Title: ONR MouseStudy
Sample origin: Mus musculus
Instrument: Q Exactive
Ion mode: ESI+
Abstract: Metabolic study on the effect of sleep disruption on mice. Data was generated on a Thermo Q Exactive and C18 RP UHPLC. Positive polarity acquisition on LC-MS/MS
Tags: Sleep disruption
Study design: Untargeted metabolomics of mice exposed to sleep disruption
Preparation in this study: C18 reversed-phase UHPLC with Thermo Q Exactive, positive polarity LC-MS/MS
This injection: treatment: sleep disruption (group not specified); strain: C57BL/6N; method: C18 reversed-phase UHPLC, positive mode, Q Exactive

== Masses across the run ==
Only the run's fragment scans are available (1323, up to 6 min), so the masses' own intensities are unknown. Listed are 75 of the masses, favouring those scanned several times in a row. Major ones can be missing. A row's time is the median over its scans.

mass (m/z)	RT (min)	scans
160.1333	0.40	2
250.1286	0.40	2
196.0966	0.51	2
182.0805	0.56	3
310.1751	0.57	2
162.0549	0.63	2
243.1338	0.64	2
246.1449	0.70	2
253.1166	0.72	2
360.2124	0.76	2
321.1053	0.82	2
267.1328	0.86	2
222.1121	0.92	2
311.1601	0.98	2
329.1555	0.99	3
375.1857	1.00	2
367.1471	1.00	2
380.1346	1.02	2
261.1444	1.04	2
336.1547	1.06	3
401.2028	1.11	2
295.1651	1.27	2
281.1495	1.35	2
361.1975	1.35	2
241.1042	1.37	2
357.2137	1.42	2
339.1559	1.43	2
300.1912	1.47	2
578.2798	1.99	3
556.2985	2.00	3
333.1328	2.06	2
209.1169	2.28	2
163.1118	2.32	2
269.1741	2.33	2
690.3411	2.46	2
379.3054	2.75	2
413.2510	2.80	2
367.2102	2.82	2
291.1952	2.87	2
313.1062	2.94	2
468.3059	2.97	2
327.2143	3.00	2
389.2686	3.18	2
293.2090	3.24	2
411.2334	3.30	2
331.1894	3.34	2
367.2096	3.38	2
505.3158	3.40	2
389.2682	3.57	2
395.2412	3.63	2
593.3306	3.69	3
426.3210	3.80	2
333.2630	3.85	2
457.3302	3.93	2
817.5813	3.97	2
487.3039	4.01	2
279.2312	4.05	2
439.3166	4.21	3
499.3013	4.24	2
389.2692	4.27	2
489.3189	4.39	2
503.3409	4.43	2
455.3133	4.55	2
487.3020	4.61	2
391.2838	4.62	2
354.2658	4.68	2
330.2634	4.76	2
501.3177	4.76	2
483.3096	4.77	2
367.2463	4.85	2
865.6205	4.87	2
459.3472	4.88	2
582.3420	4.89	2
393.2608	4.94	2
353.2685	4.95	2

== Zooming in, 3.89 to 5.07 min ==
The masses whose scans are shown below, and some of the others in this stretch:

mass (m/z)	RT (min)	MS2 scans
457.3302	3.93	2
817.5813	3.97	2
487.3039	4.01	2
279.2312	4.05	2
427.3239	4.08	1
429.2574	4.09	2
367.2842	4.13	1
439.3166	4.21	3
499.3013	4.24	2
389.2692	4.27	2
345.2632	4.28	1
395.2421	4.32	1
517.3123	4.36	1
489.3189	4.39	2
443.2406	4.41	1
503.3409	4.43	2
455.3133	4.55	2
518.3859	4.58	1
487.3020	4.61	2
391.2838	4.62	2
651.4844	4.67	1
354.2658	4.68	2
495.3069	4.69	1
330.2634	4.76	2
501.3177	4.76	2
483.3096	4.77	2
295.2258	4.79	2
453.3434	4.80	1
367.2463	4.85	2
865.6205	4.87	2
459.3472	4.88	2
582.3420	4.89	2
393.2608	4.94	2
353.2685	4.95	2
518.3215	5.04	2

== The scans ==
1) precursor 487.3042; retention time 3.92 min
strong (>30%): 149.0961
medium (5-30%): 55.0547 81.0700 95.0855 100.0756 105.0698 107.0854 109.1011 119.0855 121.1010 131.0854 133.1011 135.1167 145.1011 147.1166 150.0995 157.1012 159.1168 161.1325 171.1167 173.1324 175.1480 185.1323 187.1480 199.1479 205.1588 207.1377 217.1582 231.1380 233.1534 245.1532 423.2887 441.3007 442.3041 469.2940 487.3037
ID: The ion is C29H43O6+. This scan alone may not settle the call. (p = 0.97).
Assigned peaks:
  55.0547 C4H7+
  81.0700 C6H9+
  95.0855 C7H11+
  105.0698 C8H9+
  107.0854 C8H11+
  109.1011 C8H13+
  119.0855 C9H11+
  131.0854 C10H11+
  135.1167 C10H15+
  145.1011 C11H13+
  147.1166 C11H15+
  149.0961 C10H13O+
  157.1012 C12H13+
  159.1168 C12H15+
  161.1325 C12H17+
  171.1167 C13H15+
  173.1324 C13H17+
  175.1480 C13H19+
  185.1323 C14H17+
  187.1480 C14H19+
  199.1479 C15H19+
  205.1588 C14H21O+
  207.1377 C13H19O2+
  217.1582 C15H21O+
  231.1380 C15H19O2+
  233.1534 C15H21O2+
  245.1532 C16H21O2+
  423.2887 C28H39O3+ (CH2O2 + H2O lost)
  441.3007 C28H41O4+ (CH2O2 lost)
  469.2940 C29H41O5+ (H2O lost)
  487.3037 C29H43O6+ (precursor)

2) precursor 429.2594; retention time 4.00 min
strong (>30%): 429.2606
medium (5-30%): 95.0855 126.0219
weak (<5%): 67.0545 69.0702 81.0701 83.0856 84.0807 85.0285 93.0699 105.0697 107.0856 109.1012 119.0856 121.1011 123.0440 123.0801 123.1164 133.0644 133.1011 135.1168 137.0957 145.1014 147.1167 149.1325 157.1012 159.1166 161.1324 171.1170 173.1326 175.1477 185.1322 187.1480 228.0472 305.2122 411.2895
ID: C24H38NaO5+; most likely C24H38O5 as [M+Na]+. No structure assigned. (p = 0.72).
Assigned peaks:
  67.0545 C5H7+
  69.0702 C5H9+
  81.0701 C6H9+
  83.0856 C6H11+
  85.0285 C4H5O2+
  93.0699 C7H9+
  95.0855 C7H11+
  105.0697 C8H9+
  107.0856 C8H11+
  109.1012 C8H13+
  119.0856 C9H11+
  123.0440 C7H7O2+
  123.0801 C8H11O+
  123.1164 C9H15+
  133.0644 C9H9O+
  135.1168 C10H15+
  137.0957 C9H13O+
  145.1014 C11H13+
  147.1167 C11H15+
  149.1325 C11H17+
  157.1012 C12H13+
  159.1166 C12H15+
  161.1324 C12H17+
  171.1170 C13H15+
  173.1326 C13H17+
  175.1477 C13H19+
  185.1322 C14H17+
  187.1480 C14H19+
  305.2122 C19H29O3+ (C5H9NaO2 lost)
  429.2606 C24H38NaO5+ (precursor)

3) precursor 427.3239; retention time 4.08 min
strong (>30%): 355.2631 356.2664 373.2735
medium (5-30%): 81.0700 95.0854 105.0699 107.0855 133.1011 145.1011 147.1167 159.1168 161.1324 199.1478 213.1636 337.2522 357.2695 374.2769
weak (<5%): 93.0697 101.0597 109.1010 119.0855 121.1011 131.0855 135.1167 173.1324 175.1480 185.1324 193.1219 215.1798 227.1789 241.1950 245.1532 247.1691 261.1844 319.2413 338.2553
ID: [M+NH4]+ of C24H40O5; best candidate, uncertain: Muricholic acid, CC(CCC(=O)O)C1CCC2C3C(O)C(O)C4CC(O)CCC4(C)C3CCC12C. (p = 0.68) Likely class: Steroids and steroid derivatives. What was isolated is the M+1 isotope of that ion.

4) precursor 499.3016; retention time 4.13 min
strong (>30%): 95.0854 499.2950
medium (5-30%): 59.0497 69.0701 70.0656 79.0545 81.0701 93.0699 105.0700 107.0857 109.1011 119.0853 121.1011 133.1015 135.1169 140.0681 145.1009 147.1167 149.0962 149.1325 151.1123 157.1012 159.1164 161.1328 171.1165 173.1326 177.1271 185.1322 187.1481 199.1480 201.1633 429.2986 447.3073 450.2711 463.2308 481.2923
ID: Neutral losses: H2O to 481.2923. Small ions: 173.1326 C13H17+, 171.1165 C13H15+, 161.1328 C12H17+, 159.1164 C12H15+, 157.1012 C12H13+, 151.1123 C10H15O+, 149.1325 C11H17+, 147.1167 C11H15+, 145.1009 C11H13+, 135.1169 C10H15+, 119.0853 C9H11+, 109.1011 C8H13+, 107.0857 C8H11+, 105.0700 C8H9+, 95.0854 C7H11+, 93.0699 C7H9+, 81.0701 C6H9+, 79.0545 C6H7+, 70.0656 C4H8N+, 69.0701 C5H9+, 59.0497 C3H7O+. Often a marker: 70.0656 (proline immonium); isomers are possible.

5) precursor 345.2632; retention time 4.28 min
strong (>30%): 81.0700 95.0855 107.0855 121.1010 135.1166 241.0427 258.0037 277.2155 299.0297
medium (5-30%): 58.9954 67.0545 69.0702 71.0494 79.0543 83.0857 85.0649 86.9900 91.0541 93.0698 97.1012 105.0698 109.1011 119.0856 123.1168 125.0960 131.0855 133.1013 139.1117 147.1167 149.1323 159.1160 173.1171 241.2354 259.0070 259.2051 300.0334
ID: C19H37O5+; most likely C19H36O5 as [M+H]+. No structure assigned. (p = 0.94). Likely class: Fatty Acyls.
Assigned peaks:
  67.0545 C5H7+
  69.0702 C5H9+
  71.0494 C4H7O+
  79.0543 C6H7+
  81.0700 C6H9+
  83.0857 C6H11+
  85.0649 C5H9O+
  91.0541 C7H7+
  93.0698 C7H9+
  95.0855 C7H11+
  97.1012 C7H13+
  105.0698 C8H9+
  107.0855 C8H11+
  109.1011 C8H13+
  119.0856 C9H11+
  123.1168 C9H15+
  125.0960 C8H13O+
  131.0855 C10H11+
  135.1166 C10H15+
  139.1117 C9H15O+
  147.1167 C11H15+
  149.1323 C11H17+
  159.1160 C12H15+
  173.1171 C9H17O3+ (C10H20O2 lost)
  259.2051 C18H27O+
  277.2155 C18H29O2+

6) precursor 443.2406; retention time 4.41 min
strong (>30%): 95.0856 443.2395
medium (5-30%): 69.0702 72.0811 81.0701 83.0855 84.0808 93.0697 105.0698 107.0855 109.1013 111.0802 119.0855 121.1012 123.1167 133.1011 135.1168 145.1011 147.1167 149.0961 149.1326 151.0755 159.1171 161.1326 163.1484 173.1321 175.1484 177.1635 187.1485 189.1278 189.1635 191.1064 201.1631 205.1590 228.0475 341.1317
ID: Small ions: 173.1321 C13H17+, 163.1484 C12H19+, 161.1326 C12H17+, 159.1171 C12H15+, 149.1326 C11H17+, 147.1167 C11H15+, 145.1011 C11H13+, 135.1168 C10H15+, 123.1167 C9H15+, 119.0855 C9H11+, 109.1013 C8H13+, 107.0855 C8H11+, 105.0698 C8H9+, 95.0856 C7H11+, 93.0697 C7H9+, 84.0808 C5H10N+, 83.0855 C6H11+, 81.0701 C6H9+, 72.0811 C4H10N+, 69.0702 C5H9+. Often a marker: 84.0808 (lysine or pipecolate immonium); isomers are possible.

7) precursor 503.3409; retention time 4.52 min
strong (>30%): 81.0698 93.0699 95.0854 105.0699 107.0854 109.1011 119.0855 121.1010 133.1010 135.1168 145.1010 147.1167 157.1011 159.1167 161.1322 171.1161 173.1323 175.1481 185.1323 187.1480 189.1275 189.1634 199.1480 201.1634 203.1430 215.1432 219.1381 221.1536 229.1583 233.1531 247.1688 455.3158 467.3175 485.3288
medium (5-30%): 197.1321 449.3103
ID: Neutral losses: H2O to 485.3288, 3 H2O to 449.3103. Small ions: 173.1323 C13H17+, 161.1322 C12H17+, 159.1167 C12H15+, 157.1011 C12H13+, 147.1167 C11H15+, 145.1010 C11H13+, 135.1168 C10H15+, 119.0855 C9H11+, 109.1011 C8H13+, 107.0854 C8H11+, 105.0699 C8H9+, 95.0854 C7H11+, 93.0699 C7H9+, 81.0698 C6H9+. Tentative formulas, best first: C27H51O6S+ 0.17.

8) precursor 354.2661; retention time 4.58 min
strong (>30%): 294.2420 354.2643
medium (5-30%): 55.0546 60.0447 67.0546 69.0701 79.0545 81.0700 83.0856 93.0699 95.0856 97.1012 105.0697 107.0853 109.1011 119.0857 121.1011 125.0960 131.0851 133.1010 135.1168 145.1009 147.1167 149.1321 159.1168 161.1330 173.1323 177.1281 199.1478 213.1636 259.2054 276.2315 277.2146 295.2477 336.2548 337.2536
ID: Best ion formula, uncertain: C20H36NO4+. (p = 0.80).
Assigned peaks:
  55.0546 C4H7+
  67.0546 C5H7+
  69.0701 C5H9+
  79.0545 C6H7+
  81.0700 C6H9+
  83.0856 C6H11+
  93.0699 C7H9+
  95.0856 C7H11+
  97.1012 C7H13+
  105.0697 C8H9+
  107.0853 C8H11+
  109.1011 C8H13+
  119.0857 C9H11+
  125.0960 C8H13O+
  131.0851 C10H11+
  135.1168 C10H15+
  145.1009 C11H13+
  147.1167 C11H15+
  149.1321 C11H17+
  159.1168 C12H15+
  161.1330 C12H17+ (C8H19NO4 lost)
  173.1323 C13H17+
  177.1281 C12H17O+ (C8H19NO3 lost)
  259.2054 C18H27O+
  276.2315 C18H30NO+ (C2H6O3 lost)
  277.2146 C18H29O2+ (C2H7NO2 lost)
  294.2420 C18H32NO2+ (C2H4O2 lost)
  336.2548 C20H34NO3+ (H2O lost)
  354.2643 C20H36NO4+ (precursor)

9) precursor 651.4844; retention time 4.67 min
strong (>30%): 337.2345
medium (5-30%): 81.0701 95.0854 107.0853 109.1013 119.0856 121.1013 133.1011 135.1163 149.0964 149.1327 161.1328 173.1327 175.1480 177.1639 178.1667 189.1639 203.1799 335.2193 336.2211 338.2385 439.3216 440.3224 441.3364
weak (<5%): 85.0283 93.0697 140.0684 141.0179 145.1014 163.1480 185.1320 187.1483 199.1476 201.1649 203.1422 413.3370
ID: Small ions: 173.1327 C13H17+, 161.1328 C12H17+, 149.1327 C11H17+, 135.1163 C10H15+, 119.0856 C9H11+, 109.1013 C8H13+, 107.0853 C8H11+, 95.0854 C7H11+, 81.0701 C6H9+.

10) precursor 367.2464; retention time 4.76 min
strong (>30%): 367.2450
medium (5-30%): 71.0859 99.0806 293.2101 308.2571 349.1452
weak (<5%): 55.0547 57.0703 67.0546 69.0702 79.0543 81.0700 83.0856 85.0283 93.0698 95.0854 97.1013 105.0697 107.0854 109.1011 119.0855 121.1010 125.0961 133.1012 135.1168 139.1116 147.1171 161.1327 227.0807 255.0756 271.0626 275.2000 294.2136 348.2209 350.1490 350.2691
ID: The ion is C21H35O5+. This scan alone may not settle the call. (p = 0.93).
Assigned peaks:
  55.0547 C4H7+
  57.0703 C4H9+
  67.0546 C5H7+
  69.0702 C5H9+
  71.0859 C5H11+
  79.0543 C6H7+
  81.0700 C6H9+
  83.0856 C6H11+
  85.0283 C4H5O2+
  93.0698 C7H9+
  95.0854 C7H11+
  97.1013 C7H13+
  99.0806 C6H11O+
  105.0697 C8H9+
  107.0854 C8H11+
  109.1011 C8H13+
  119.0855 C9H11+
  125.0961 C8H13O+
  135.1168 C10H15+
  139.1116 C9H15O+
  147.1171 C11H15+
  161.1327 C12H17+
  275.2000 C18H27O2+ (C3H8O3 lost)
  293.2101 C18H29O3+ (C3H6O2 lost)
  367.2450 C21H35O5+ (precursor)

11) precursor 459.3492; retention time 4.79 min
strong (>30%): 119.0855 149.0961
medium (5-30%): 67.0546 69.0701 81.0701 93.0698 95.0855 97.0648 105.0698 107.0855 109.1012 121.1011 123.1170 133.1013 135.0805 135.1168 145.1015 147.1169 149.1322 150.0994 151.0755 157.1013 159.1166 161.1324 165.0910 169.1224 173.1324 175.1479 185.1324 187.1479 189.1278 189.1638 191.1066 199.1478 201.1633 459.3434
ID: C29H47O4+; most likely C29H46O4 as [M+H]+. No structure assigned. (p = 0.79).
Assigned peaks:
  67.0546 C5H7+
  69.0701 C5H9+
  81.0701 C6H9+
  93.0698 C7H9+
  95.0855 C7H11+
  97.0648 C6H9O+
  105.0698 C8H9+
  107.0855 C8H11+
  109.1012 C8H13+
  119.0855 C9H11+
  123.1170 C9H15+
  135.0805 C9H11O+
  135.1168 C10H15+
  145.1015 C11H13+
  147.1169 C11H15+
  149.0961 C10H13O+
  149.1322 C11H17+
  151.0755 C9H11O2+
  157.1013 C12H13+
  159.1166 C12H15+
  161.1324 C12H17+
  165.0910 C10H13O2+
  169.1224 C10H17O2+
  173.1324 C13H17+
  175.1479 C13H19+
  185.1324 C14H17+
  187.1479 C14H19+
  189.1278 C13H17O+
  189.1638 C14H21+
  191.1066 C12H15O2+
  199.1478 C15H19+
  201.1633 C15H21+
  459.3434 C29H47O4+ (precursor)

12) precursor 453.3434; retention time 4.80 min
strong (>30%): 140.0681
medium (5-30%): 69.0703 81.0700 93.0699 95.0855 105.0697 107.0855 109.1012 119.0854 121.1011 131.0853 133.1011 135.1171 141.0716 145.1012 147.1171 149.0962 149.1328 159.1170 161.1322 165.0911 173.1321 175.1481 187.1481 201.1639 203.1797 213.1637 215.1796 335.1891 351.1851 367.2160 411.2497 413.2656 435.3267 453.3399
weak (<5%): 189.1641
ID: Best ion formula, uncertain: C24H45N4O4+. This spectrum alone may not be enough to confirm it. (p = 0.66).
Ranked candidates for C24H44N4O4 [M+H]+:
  O=C1CCCCCNC(=O)CCCCCNC(=O)CCCCCNC(=O)CCCCCN1: 0.28
  CC1CCCC(=O)NCCCCCC(=O)NCCCCCC(=O)NCCCCCC(=O)N1 (in silico): 0.03
  none of these: 0.69
Assigned peaks:
  69.0703 C5H9+
  81.0700 C6H9+
  93.0699 C7H9+
  95.0855 C7H11+
  105.0697 C8H9+
  107.0855 C8H11+
  109.1012 C8H13+
  119.0854 C9H11+
  131.0853 C10H11+
  135.1171 C10H15+
  140.0681 C5H8N4O+•
  145.1012 C11H13+
  147.1171 C11H15+
  149.0962 C10H13O+
  149.1328 C11H17+
  159.1170 C12H15+
  161.1322 C12H17+
  165.0911 C10H13O2+
  173.1321 C13H17+
  175.1481 C13H19+
  187.1481 C14H19+
  189.1641 C14H21+
  201.1639 C15H21+
  203.1797 C15H23+
  213.1637 C16H21+
  215.1796 C16H23+
  453.3399 C24H45N4O4+ (precursor)

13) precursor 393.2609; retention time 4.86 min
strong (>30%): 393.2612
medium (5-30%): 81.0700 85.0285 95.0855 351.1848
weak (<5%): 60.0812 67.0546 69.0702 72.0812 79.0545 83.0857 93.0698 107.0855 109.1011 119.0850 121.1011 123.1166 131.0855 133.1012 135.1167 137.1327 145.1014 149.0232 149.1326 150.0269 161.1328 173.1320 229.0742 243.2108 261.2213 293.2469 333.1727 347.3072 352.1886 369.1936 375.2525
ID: C21H38NaO5+; most likely C21H38O5 as [M+Na]+. No structure assigned. (p = 0.80).
Assigned peaks:
  67.0546 C5H7+
  69.0702 C5H9+
  79.0545 C6H7+
  81.0700 C6H9+
  83.0857 C6H11+
  85.0285 C4H5O2+
  93.0698 C7H9+
  95.0855 C7H11+
  107.0855 C8H11+
  109.1011 C8H13+
  119.0850 C9H11+
  123.1166 C9H15+
  131.0855 C10H11+
  135.1167 C10H15+
  137.1327 C10H17+
  145.1014 C11H13+
  149.1326 C11H17+
  161.1328 C12H17+
  173.1320 C13H17+
  243.2108 C18H27+
  261.2213 C18H29O+
  375.2525 C21H36NaO4+ (H2O lost)
  393.2612 C21H38NaO5+ (precursor)

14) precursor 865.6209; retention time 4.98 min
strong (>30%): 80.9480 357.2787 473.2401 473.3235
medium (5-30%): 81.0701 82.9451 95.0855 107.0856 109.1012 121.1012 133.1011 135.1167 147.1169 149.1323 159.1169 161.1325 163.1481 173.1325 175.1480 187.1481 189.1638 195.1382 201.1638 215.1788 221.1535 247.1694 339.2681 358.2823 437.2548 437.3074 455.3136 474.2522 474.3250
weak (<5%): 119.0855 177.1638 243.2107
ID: Best ion formula, uncertain: C50H86N2NaO8+. This ion alone may not settle the call. (p = 0.61).
Assigned peaks:
  81.0701 C6H9+
  95.0855 C7H11+
  107.0856 C8H11+
  109.1012 C8H13+
  119.0855 C9H11+
  135.1167 C10H15+
  147.1169 C11H15+
  149.1323 C11H17+
  159.1169 C12H15+
  161.1325 C12H17+
  163.1481 C12H19+
  173.1325 C13H17+
  175.1480 C13H19+
  177.1638 C13H21+
  187.1481 C14H19+
  189.1638 C14H21+
  195.1382 C12H19O2+
  201.1638 C15H21+
  215.1788 C16H23+
  221.1535 C14H21O2+
  243.2107 C18H27+
  247.1694 C16H23O2+

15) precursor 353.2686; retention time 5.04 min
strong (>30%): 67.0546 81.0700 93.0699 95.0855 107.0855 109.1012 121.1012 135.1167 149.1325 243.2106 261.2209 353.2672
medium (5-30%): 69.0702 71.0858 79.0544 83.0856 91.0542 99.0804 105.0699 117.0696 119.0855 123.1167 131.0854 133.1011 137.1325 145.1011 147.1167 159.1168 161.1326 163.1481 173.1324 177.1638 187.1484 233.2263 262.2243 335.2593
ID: Tentatively the lipid MG 18:3 (C21H36O4, [M+H]+). (p = 0.57).
Assigned peaks:
  67.0546 C5H7+
  69.0702 C5H9+
  71.0858 C5H11+
  79.0544 C6H7+
  81.0700 C6H9+
  83.0856 C6H11+
  91.0542 C7H7+
  93.0699 C7H9+
  95.0855 C7H11+
  99.0804 C6H11O+
  105.0699 C8H9+
  107.0855 C8H11+
  109.1012 C8H13+
  117.0696 C9H9+
  119.0855 C9H11+
  123.1167 C9H15+
  131.0854 C10H11+
  135.1167 C10H15+
  137.1325 C10H17+
  145.1011 C11H13+
  147.1167 C11H15+
  149.1325 C11H17+
  159.1168 C12H15+
  161.1326 C12H17+ (C9H20O4 lost)
  163.1481 C12H19+ (C9H18O4 lost)
  173.1324 C13H17+
  177.1638 C13H21+ (C8H16O4 lost)
  187.1484 C14H19+
  233.2263 C17H29+ (C4H8O4 lost)
  243.2106 C18H27+
  261.2209 C18H29O+ (C3H8O3 lost)
  335.2593 C21H35O3+ (H2O lost)
  353.2672 C21H37O4+ (precursor)

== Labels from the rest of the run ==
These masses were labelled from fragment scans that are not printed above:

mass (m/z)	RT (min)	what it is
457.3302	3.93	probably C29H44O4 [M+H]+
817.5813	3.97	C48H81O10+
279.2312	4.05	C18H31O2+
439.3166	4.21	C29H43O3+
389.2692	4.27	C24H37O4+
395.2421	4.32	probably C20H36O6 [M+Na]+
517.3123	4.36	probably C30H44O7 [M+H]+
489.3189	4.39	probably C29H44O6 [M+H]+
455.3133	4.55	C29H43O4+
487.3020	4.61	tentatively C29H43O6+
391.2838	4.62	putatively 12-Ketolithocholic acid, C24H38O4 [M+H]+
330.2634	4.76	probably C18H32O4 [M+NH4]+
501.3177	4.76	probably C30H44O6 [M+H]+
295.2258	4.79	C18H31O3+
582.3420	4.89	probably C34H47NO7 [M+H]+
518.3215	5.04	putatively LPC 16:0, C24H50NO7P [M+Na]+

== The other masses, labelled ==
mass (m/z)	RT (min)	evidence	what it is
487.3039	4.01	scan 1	probably C29H43O6+
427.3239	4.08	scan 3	perhaps an isotope peak of C24H44NO5+
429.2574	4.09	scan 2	probably C24H38O5 [M+Na]+
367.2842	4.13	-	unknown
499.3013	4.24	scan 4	unknown
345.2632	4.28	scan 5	probably C19H36O5 [M+H]+
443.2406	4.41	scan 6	unknown
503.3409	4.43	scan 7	unknown
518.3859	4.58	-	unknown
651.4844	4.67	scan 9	unknown
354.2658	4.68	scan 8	tentatively C20H36NO4+
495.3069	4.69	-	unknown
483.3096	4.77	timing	probably [M+H-H2O]+ of the molecule that gives 501.3177 (C30H44O6)
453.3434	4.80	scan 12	tentatively C24H45N4O4+
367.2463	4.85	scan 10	probably C21H35O5+
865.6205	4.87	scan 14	tentatively C50H86N2NaO8+
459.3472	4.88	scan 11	probably C29H46O4 [M+H]+
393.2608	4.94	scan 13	probably C21H38O5 [M+Na]+
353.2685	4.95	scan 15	tentatively MG 18:3, C21H36O4 [M+H]+

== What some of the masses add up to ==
- At 4.76 min, 2 masses probably come from one molecule, C30H44O6: 501.3177 [M+H]+ and 483.3096 [M+H-H2O]+.